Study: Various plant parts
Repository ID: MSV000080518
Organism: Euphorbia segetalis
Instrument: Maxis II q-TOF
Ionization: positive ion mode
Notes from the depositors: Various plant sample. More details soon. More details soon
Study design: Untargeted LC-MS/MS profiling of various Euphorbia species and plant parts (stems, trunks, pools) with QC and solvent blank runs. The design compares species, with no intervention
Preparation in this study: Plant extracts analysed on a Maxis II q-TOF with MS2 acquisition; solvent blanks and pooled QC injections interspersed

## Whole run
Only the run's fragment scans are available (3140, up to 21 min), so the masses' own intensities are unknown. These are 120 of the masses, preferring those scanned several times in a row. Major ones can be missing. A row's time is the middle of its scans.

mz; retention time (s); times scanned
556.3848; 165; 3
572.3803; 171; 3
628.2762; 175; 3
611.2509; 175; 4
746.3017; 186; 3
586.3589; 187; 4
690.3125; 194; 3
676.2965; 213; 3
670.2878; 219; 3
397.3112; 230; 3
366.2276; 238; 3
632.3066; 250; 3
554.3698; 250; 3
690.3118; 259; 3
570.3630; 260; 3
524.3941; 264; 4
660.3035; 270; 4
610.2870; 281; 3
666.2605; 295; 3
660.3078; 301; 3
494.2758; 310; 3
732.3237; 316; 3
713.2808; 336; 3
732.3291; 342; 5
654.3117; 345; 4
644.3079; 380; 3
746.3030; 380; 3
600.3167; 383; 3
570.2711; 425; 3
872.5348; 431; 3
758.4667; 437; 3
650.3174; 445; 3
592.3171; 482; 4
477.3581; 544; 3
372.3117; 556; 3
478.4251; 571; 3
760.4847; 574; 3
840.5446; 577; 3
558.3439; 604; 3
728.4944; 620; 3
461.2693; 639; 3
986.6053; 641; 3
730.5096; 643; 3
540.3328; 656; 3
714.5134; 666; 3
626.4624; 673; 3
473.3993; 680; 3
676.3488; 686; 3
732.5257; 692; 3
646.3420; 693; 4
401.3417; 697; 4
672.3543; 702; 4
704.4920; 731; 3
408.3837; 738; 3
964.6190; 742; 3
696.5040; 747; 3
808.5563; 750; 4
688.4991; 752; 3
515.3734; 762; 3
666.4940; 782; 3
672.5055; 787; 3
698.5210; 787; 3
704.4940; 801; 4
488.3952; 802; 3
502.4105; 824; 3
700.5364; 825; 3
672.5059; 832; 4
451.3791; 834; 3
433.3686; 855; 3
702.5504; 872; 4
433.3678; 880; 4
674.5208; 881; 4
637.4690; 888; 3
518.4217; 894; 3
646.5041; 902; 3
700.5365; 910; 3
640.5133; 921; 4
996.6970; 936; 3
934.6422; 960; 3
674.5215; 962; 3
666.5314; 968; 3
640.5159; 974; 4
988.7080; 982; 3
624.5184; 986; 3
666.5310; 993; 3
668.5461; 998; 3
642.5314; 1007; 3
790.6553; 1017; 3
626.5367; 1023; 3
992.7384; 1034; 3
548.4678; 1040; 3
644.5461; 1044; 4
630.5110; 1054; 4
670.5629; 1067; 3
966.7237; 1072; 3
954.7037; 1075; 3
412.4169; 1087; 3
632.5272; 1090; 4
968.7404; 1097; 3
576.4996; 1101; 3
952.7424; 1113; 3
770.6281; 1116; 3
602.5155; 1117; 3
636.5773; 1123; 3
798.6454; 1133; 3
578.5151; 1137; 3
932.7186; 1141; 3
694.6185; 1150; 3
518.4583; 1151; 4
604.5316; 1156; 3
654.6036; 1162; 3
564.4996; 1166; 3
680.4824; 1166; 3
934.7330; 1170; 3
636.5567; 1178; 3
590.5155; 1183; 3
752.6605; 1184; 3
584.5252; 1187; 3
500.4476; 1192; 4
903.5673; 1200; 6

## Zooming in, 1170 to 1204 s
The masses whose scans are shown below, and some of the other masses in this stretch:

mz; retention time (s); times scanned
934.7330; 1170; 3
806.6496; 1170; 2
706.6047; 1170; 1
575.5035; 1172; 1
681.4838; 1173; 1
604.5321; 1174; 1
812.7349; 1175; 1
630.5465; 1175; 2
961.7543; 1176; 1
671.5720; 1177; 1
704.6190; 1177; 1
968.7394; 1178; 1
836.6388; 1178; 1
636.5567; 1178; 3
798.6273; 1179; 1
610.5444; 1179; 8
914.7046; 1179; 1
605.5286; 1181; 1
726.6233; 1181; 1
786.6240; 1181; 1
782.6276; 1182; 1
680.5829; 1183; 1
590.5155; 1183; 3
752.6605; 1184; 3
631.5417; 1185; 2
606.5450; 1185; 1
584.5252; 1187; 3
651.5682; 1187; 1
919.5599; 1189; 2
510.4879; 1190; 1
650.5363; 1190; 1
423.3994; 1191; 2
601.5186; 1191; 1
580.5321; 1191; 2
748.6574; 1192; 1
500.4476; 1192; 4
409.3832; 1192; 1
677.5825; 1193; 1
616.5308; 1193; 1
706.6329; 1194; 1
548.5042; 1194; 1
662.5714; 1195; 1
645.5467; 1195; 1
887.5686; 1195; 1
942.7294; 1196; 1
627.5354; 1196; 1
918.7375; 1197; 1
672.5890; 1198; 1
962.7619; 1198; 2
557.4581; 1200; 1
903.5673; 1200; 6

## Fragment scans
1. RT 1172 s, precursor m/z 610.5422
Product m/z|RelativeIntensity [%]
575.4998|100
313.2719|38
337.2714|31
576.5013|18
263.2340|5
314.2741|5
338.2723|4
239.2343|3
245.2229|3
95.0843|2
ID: DG 16:0_18:2, C37H68O5, [M+NH4]+; diacylglycerol by its class-specific fragments.
Peaks:
- 313.2719 C19H37O3+
- 337.2714 C21H37O3+
- 575.4998 C37H67O4+ (H2O + NH3 lost)

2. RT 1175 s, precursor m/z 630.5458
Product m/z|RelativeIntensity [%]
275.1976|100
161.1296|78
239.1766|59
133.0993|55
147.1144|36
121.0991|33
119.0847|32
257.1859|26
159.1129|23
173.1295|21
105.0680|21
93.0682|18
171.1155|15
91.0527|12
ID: By mass alone: 119.0847 C9H11+.

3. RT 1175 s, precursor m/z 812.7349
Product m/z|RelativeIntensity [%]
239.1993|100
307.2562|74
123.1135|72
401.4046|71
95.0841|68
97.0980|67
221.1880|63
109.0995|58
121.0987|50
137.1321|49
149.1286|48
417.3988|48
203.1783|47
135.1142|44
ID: By mass alone: 137.1321 C10H17+.

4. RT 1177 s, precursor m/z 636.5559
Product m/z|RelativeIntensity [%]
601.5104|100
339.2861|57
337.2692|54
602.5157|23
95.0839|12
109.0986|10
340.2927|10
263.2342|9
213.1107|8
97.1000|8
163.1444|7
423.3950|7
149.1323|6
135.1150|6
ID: Composition C39H74NO5+; not identified further. This scan alone may not settle the call.

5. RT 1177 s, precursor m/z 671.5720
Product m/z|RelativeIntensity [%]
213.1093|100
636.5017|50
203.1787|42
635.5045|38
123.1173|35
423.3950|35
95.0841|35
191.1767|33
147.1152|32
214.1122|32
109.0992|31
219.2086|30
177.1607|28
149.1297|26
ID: Best ion formula, uncertain: C42H75N2O4+.

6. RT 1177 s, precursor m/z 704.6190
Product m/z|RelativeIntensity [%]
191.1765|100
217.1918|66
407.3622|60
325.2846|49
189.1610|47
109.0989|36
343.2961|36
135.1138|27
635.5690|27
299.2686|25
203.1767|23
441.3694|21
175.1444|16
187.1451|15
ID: Unknown.

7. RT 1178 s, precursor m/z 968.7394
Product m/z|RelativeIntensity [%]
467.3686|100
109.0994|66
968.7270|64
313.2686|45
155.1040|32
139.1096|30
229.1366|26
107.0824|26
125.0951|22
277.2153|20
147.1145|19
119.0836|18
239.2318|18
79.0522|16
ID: Best ion formula, uncertain: C55H102NO12+. Some main peaks are unassigned, so the spectrum may be mixed.

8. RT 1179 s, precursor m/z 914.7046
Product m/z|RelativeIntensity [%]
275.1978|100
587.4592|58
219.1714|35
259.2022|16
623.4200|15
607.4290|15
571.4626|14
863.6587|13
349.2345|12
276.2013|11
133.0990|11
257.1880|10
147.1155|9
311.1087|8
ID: No annotation.

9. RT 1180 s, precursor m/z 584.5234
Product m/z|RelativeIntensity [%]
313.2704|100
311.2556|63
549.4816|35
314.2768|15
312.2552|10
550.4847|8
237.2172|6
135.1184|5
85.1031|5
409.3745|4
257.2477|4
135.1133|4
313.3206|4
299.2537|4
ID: Best ion formula, uncertain: C35H70NO5+. This scan alone may not settle the call. Some main peaks are unassigned, so the spectrum may be mixed.

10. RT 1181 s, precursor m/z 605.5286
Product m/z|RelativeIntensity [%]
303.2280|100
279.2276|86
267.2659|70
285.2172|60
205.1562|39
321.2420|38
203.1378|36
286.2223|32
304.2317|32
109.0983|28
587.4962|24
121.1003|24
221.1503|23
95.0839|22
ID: No confident match or formula.

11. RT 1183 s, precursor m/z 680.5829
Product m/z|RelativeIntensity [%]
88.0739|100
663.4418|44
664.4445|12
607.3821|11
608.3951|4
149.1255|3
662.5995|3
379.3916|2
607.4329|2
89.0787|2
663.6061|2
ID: Best ion formula, uncertain: C41H78NO6+. This scan alone may not settle the call.

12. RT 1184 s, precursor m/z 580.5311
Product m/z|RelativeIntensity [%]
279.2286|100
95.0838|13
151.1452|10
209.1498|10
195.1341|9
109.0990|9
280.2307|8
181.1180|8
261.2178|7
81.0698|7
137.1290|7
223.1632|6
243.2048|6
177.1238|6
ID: Best ion formula, uncertain: C36H70NO4+. Another ion of the same compound would help confirm this. Some main peaks are unassigned, so the spectrum may be mixed.

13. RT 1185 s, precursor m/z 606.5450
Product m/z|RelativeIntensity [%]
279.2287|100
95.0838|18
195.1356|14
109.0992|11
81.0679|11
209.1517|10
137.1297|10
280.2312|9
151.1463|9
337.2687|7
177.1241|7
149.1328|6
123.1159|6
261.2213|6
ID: By mass alone: 149.1328 C11H17+, 123.1159 C9H15+.

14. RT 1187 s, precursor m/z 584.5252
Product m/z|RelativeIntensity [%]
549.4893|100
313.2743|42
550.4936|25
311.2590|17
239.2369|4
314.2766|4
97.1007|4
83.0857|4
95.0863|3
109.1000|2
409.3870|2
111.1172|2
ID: Lipid: DG 16:0_16:1 (C35H66O5, [M+NH4]+). Double-bond positions are not determined.
Peaks:
- 239.2369 C16H31O+
- 311.2590 C22H33N+•
- 313.2743 C19H37O3+

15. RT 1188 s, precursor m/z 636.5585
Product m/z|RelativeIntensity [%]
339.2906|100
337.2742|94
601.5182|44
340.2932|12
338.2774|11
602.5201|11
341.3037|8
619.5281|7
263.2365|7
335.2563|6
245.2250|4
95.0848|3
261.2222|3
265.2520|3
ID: Composition C39H74NO5+; not identified further. Estimated probability 1.00.
Peaks:
- 263.2365 C18H31O+
- 335.2563 C21H35O3+
- 337.2742 C21H37O3+
- 339.2906 C24H37N+•
- 341.3037 C21H41O3+
- 601.5182 C39H69O4+ (H2O + NH3 lost)
- 619.5281 C39H71O5+ (NH3 lost)

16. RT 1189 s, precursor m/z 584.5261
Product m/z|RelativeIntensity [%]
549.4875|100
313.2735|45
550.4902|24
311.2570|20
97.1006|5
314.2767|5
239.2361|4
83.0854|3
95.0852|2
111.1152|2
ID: DG 16:0_16:1, C35H66O5, [M+NH4]+; diacylglycerol by its class-specific fragments.
Peaks:
- 97.1006 C7H13+
- 239.2361 C16H31O+
- 311.2570 C19H35O3+
- 313.2735 C19H37O3+
- 549.4875 C35H65O4+ (H2O + NH3 lost)

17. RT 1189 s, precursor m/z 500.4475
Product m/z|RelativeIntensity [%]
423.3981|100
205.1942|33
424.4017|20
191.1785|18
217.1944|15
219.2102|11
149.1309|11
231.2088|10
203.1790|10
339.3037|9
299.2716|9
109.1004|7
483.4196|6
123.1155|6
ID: Ion C33H58NO2+, likely [M+NH4]+ of C33H54O2; structure open. Estimated probability 0.96.
Peaks:
- 109.1004 C8H13+
- 191.1785 C14H23+
- 203.1790 C15H23+
- 205.1942 C15H25+
- 217.1944 C16H25+
- 219.2102 C16H27+
- 299.2716 C22H35+
- 339.3037 C25H39+
- 423.3981 C31H51+ (C2H7NO2 lost)
- 483.4196 C33H55O2+ (NH3 lost)

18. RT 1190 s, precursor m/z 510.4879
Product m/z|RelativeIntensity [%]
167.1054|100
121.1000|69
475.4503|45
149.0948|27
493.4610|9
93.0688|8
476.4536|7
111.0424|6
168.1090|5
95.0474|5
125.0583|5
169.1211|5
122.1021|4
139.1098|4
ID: Best ion formula, uncertain: C32H64NO3+. This scan alone may not settle the call. Estimated probability 0.81.
Peaks:
- 93.0688 C7H9+
- 149.0948 C10H13O+
- 167.1054 C10H15O2+
- 169.1211 C10H17O2+
- 475.4503 C32H59O2+ (H2O + NH3 lost)
- 493.4610 C32H61O3+ (NH3 lost)

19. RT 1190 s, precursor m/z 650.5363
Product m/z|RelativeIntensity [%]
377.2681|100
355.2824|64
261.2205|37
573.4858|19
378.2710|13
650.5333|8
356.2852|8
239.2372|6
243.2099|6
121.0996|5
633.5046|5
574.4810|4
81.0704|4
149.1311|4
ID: Ion C39H72NO6+, likely [M+NH4]+ of C39H68O6; structure open. Estimated probability 0.99. Likely class: Glycerolipids.
Peaks:
- 81.0704 C6H9+
- 149.1311 C11H17+
- 239.2372 C16H31O+
- 243.2099 C18H27+
- 261.2205 C18H29O+
- 355.2824 C21H39O4+
- 377.2681 C23H37O4+
- 573.4858 C37H65O4+ (C2H7NO2 lost)
- 574.4810 C36H64NO4+ (C3H8O2 lost)
- 633.5046 C39H69O6+ (NH3 lost)
- 650.5333 precursor

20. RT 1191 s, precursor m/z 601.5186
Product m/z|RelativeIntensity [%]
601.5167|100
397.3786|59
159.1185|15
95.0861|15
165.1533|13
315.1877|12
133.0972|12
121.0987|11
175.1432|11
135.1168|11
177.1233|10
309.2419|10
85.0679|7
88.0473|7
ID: Best ion formula, uncertain: C39H69O4+. The call may need more than this one scan. Some main peaks are unassigned, so the spectrum may be mixed.

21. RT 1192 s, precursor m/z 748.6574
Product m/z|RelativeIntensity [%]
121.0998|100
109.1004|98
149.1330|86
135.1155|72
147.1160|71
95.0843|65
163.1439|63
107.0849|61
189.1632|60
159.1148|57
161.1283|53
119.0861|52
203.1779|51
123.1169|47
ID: By mass alone: 163.1439 C7H19N2O2+, 161.1283 C7H17N2O2+, 147.1160 C11H15+, 123.1169 C9H15+, 109.1004 C8H13+, 107.0849 C8H11+.

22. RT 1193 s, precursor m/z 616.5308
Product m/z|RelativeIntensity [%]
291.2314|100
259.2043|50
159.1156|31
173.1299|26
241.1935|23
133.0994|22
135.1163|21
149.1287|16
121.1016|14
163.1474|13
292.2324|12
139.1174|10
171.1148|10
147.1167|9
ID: By mass alone: 163.1474 C12H19+, 147.1167 C11H15+, 135.1163 C10H15+.

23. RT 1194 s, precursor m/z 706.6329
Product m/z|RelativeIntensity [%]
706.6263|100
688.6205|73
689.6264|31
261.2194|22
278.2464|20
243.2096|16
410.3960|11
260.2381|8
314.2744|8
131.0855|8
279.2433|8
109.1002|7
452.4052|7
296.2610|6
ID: Candidate ion formulas, none certain: C42H85NNaO5+, score 0.13. Losses from the precursor: H2O to 688.6205. By mass alone: 131.0855 C10H11+, 109.1002 C8H13+.

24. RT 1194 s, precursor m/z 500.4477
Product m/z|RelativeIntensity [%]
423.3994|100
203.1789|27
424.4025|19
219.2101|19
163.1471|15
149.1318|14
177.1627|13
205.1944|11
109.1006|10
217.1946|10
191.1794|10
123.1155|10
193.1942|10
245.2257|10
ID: Ion C33H58NO2+, likely [M+NH4]+ of C33H54O2; structure open. Estimated probability 0.96.
Peaks:
- 109.1006 C8H13+
- 149.1318 C11H17+
- 163.1471 C12H19+
- 177.1627 C13H21+
- 191.1794 C14H23+
- 193.1942 C14H25+
- 203.1789 C15H23+
- 205.1944 C15H25+
- 217.1946 C16H25+
- 219.2101 C16H27+
- 245.2257 C18H29+
- 423.3994 C31H51+ (C2H7NO2 lost)

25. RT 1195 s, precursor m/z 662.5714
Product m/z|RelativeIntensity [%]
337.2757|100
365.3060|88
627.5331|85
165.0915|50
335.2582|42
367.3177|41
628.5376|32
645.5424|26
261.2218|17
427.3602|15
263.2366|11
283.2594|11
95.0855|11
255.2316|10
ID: Composition C41H76NO5+; not identified further. Estimated probability 1.00.
Peaks:
- 95.0855 C7H11+
- 165.0915 C10H13O2+
- 255.2316 C16H31O2+
- 261.2218 C18H29O+
- 263.2366 C18H31O+
- 335.2582 C21H35O3+
- 337.2757 C24H35N+•
- 627.5331 C41H71O4+ (H2O + NH3 lost)
- 645.5424 C41H73O5+ (NH3 lost)

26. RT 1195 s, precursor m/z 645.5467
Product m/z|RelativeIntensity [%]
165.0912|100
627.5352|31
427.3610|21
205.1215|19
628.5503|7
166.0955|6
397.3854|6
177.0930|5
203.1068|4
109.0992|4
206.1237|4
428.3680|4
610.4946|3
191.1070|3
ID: Best ion formula, uncertain: C41H73O5+.
Peaks:
- 165.0912 C10H13O2+
- 203.1068 C13H15O2+
- 205.1215 C13H17O2+
- 627.5352 C41H71O4+ (H2O lost)

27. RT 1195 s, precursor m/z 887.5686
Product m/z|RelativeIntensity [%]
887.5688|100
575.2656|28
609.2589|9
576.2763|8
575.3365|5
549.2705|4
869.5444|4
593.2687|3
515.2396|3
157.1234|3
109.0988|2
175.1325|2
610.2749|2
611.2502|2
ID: Best ion formula, uncertain: C55H75N4O6+. Estimated probability 0.57.
Peaks:
- 175.1325 C9H19O3+
- 549.2705 C30H37N4O6+
- 575.2656 C35H35N4O4+
- 887.5688 precursor
Structure candidates for C55H74N4O6 [M+H]+, most likely first:
- C=CC1=C(C)c2cc3[nH]c(c4c5[nH]c(cc6nc(cc1n2)C(CO)=C6CC)c(C)c5C(O)=C4C(=O)OC)C(CCC(=O)OCC=C(C)CCCC(C)CCCC(C)CCCC(C)C)C3C, p=10%
- C=Cc1c(C)c2cc3nc(c4c5[nH]c(cc6nc(cc1[nH]2)C(C)=C6CC)c(C)c5=C(O)C4C(=O)OC)C(CCC(=O)OCC1OC1(C)CCCC(C)CCCC(C)CCCC(C)C)C=3C (in silico), p=4%
- not listed, p=86%

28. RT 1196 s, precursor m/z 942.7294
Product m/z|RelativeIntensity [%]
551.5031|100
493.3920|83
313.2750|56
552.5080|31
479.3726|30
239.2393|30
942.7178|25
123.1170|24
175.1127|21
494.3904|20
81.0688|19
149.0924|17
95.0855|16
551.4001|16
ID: By mass alone: 123.1170 C9H15+, 95.0855 C7H11+.

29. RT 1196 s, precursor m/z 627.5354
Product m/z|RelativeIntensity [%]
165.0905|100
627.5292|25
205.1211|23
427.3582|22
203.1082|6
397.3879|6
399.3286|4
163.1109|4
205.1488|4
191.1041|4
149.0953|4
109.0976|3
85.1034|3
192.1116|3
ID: Best ion formula, uncertain: C41H71O4+. Another ion of the same compound would help confirm this. Estimated probability 0.81.
Peaks:
- 165.0905 C10H13O2+
- 205.1211 C13H17O2+
- 627.5292 precursor

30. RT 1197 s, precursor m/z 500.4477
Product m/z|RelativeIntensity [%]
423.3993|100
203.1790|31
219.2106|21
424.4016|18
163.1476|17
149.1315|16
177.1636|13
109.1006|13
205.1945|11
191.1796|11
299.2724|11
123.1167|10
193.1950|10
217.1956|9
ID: Ion C33H58NO2+, likely [M+NH4]+ of C33H54O2; structure open. Estimated probability 0.96.
Peaks:
- 109.1006 C8H13+
- 123.1167 C9H15+
- 149.1315 C11H17+
- 163.1476 C12H19+
- 177.1636 C13H21+
- 191.1796 C14H23+
- 193.1950 C14H25+
- 203.1790 C15H23+
- 205.1945 C15H25+
- 219.2106 C16H27+
- 299.2724 C22H35+
- 423.3993 C31H51+ (C2H7NO2 lost)

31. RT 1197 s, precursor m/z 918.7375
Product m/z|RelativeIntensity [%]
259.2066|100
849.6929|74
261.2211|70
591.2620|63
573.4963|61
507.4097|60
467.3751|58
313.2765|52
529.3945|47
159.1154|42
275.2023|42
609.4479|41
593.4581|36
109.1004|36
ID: By mass alone: 109.1004 C8H13+.

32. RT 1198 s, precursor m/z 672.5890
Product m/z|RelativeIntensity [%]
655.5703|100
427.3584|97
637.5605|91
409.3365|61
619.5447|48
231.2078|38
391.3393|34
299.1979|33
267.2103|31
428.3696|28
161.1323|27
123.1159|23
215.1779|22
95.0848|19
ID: By mass alone: 161.1323 C12H17+, 123.1159 C9H15+, 95.0848 C7H11+.

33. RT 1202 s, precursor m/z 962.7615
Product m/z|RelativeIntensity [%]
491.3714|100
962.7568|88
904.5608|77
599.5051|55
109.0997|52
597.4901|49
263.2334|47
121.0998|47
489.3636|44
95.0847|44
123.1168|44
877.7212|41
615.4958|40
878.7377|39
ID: By mass alone: 123.1168 C9H15+, 95.0847 C7H11+.

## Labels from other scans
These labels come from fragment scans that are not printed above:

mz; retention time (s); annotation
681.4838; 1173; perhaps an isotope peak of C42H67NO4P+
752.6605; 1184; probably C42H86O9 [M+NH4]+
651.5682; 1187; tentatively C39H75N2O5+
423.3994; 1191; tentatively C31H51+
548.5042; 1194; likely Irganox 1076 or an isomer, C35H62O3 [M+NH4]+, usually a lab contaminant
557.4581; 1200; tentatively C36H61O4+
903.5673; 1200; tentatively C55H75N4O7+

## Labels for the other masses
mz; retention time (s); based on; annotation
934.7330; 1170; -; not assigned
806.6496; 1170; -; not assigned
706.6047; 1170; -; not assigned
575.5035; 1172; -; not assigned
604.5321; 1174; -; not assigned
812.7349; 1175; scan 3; not assigned
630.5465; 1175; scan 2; not assigned
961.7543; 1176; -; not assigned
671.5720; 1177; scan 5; tentatively C42H75N2O4+
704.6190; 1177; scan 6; not assigned
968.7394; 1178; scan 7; tentatively C55H102NO12+ (the spectrum may be mixed)
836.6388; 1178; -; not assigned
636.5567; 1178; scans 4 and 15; probably C39H74NO5+
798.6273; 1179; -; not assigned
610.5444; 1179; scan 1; DG 16:0_18:2, C37H68O5 [M+NH4]+
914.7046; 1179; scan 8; not assigned
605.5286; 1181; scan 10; not assigned
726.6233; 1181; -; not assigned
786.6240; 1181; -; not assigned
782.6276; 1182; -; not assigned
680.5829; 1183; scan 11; tentatively C41H78NO6+
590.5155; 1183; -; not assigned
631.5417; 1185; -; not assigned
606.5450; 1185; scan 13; not assigned
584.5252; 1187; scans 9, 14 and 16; DG 16:0_16:1, C35H66O5 [M+NH4]+
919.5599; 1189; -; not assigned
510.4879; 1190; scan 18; tentatively C32H64NO3+
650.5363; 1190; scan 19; probably C39H68O6 [M+NH4]+
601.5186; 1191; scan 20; tentatively C39H69O4+ (the spectrum may be mixed)
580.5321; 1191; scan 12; tentatively C36H70NO4+ (the spectrum may be mixed)
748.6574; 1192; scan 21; not assigned
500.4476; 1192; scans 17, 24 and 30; probably C33H54O2 [M+NH4]+
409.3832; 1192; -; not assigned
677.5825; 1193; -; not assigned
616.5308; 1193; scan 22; not assigned
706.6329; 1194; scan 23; not assigned
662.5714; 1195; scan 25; C41H76NO5+
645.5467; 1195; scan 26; tentatively C41H73O5+
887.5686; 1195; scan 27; tentatively C55H75N4O6+
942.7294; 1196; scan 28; not assigned
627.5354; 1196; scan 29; tentatively C41H71O4+
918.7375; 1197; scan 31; not assigned
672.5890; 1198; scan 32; not assigned
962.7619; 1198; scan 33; not assigned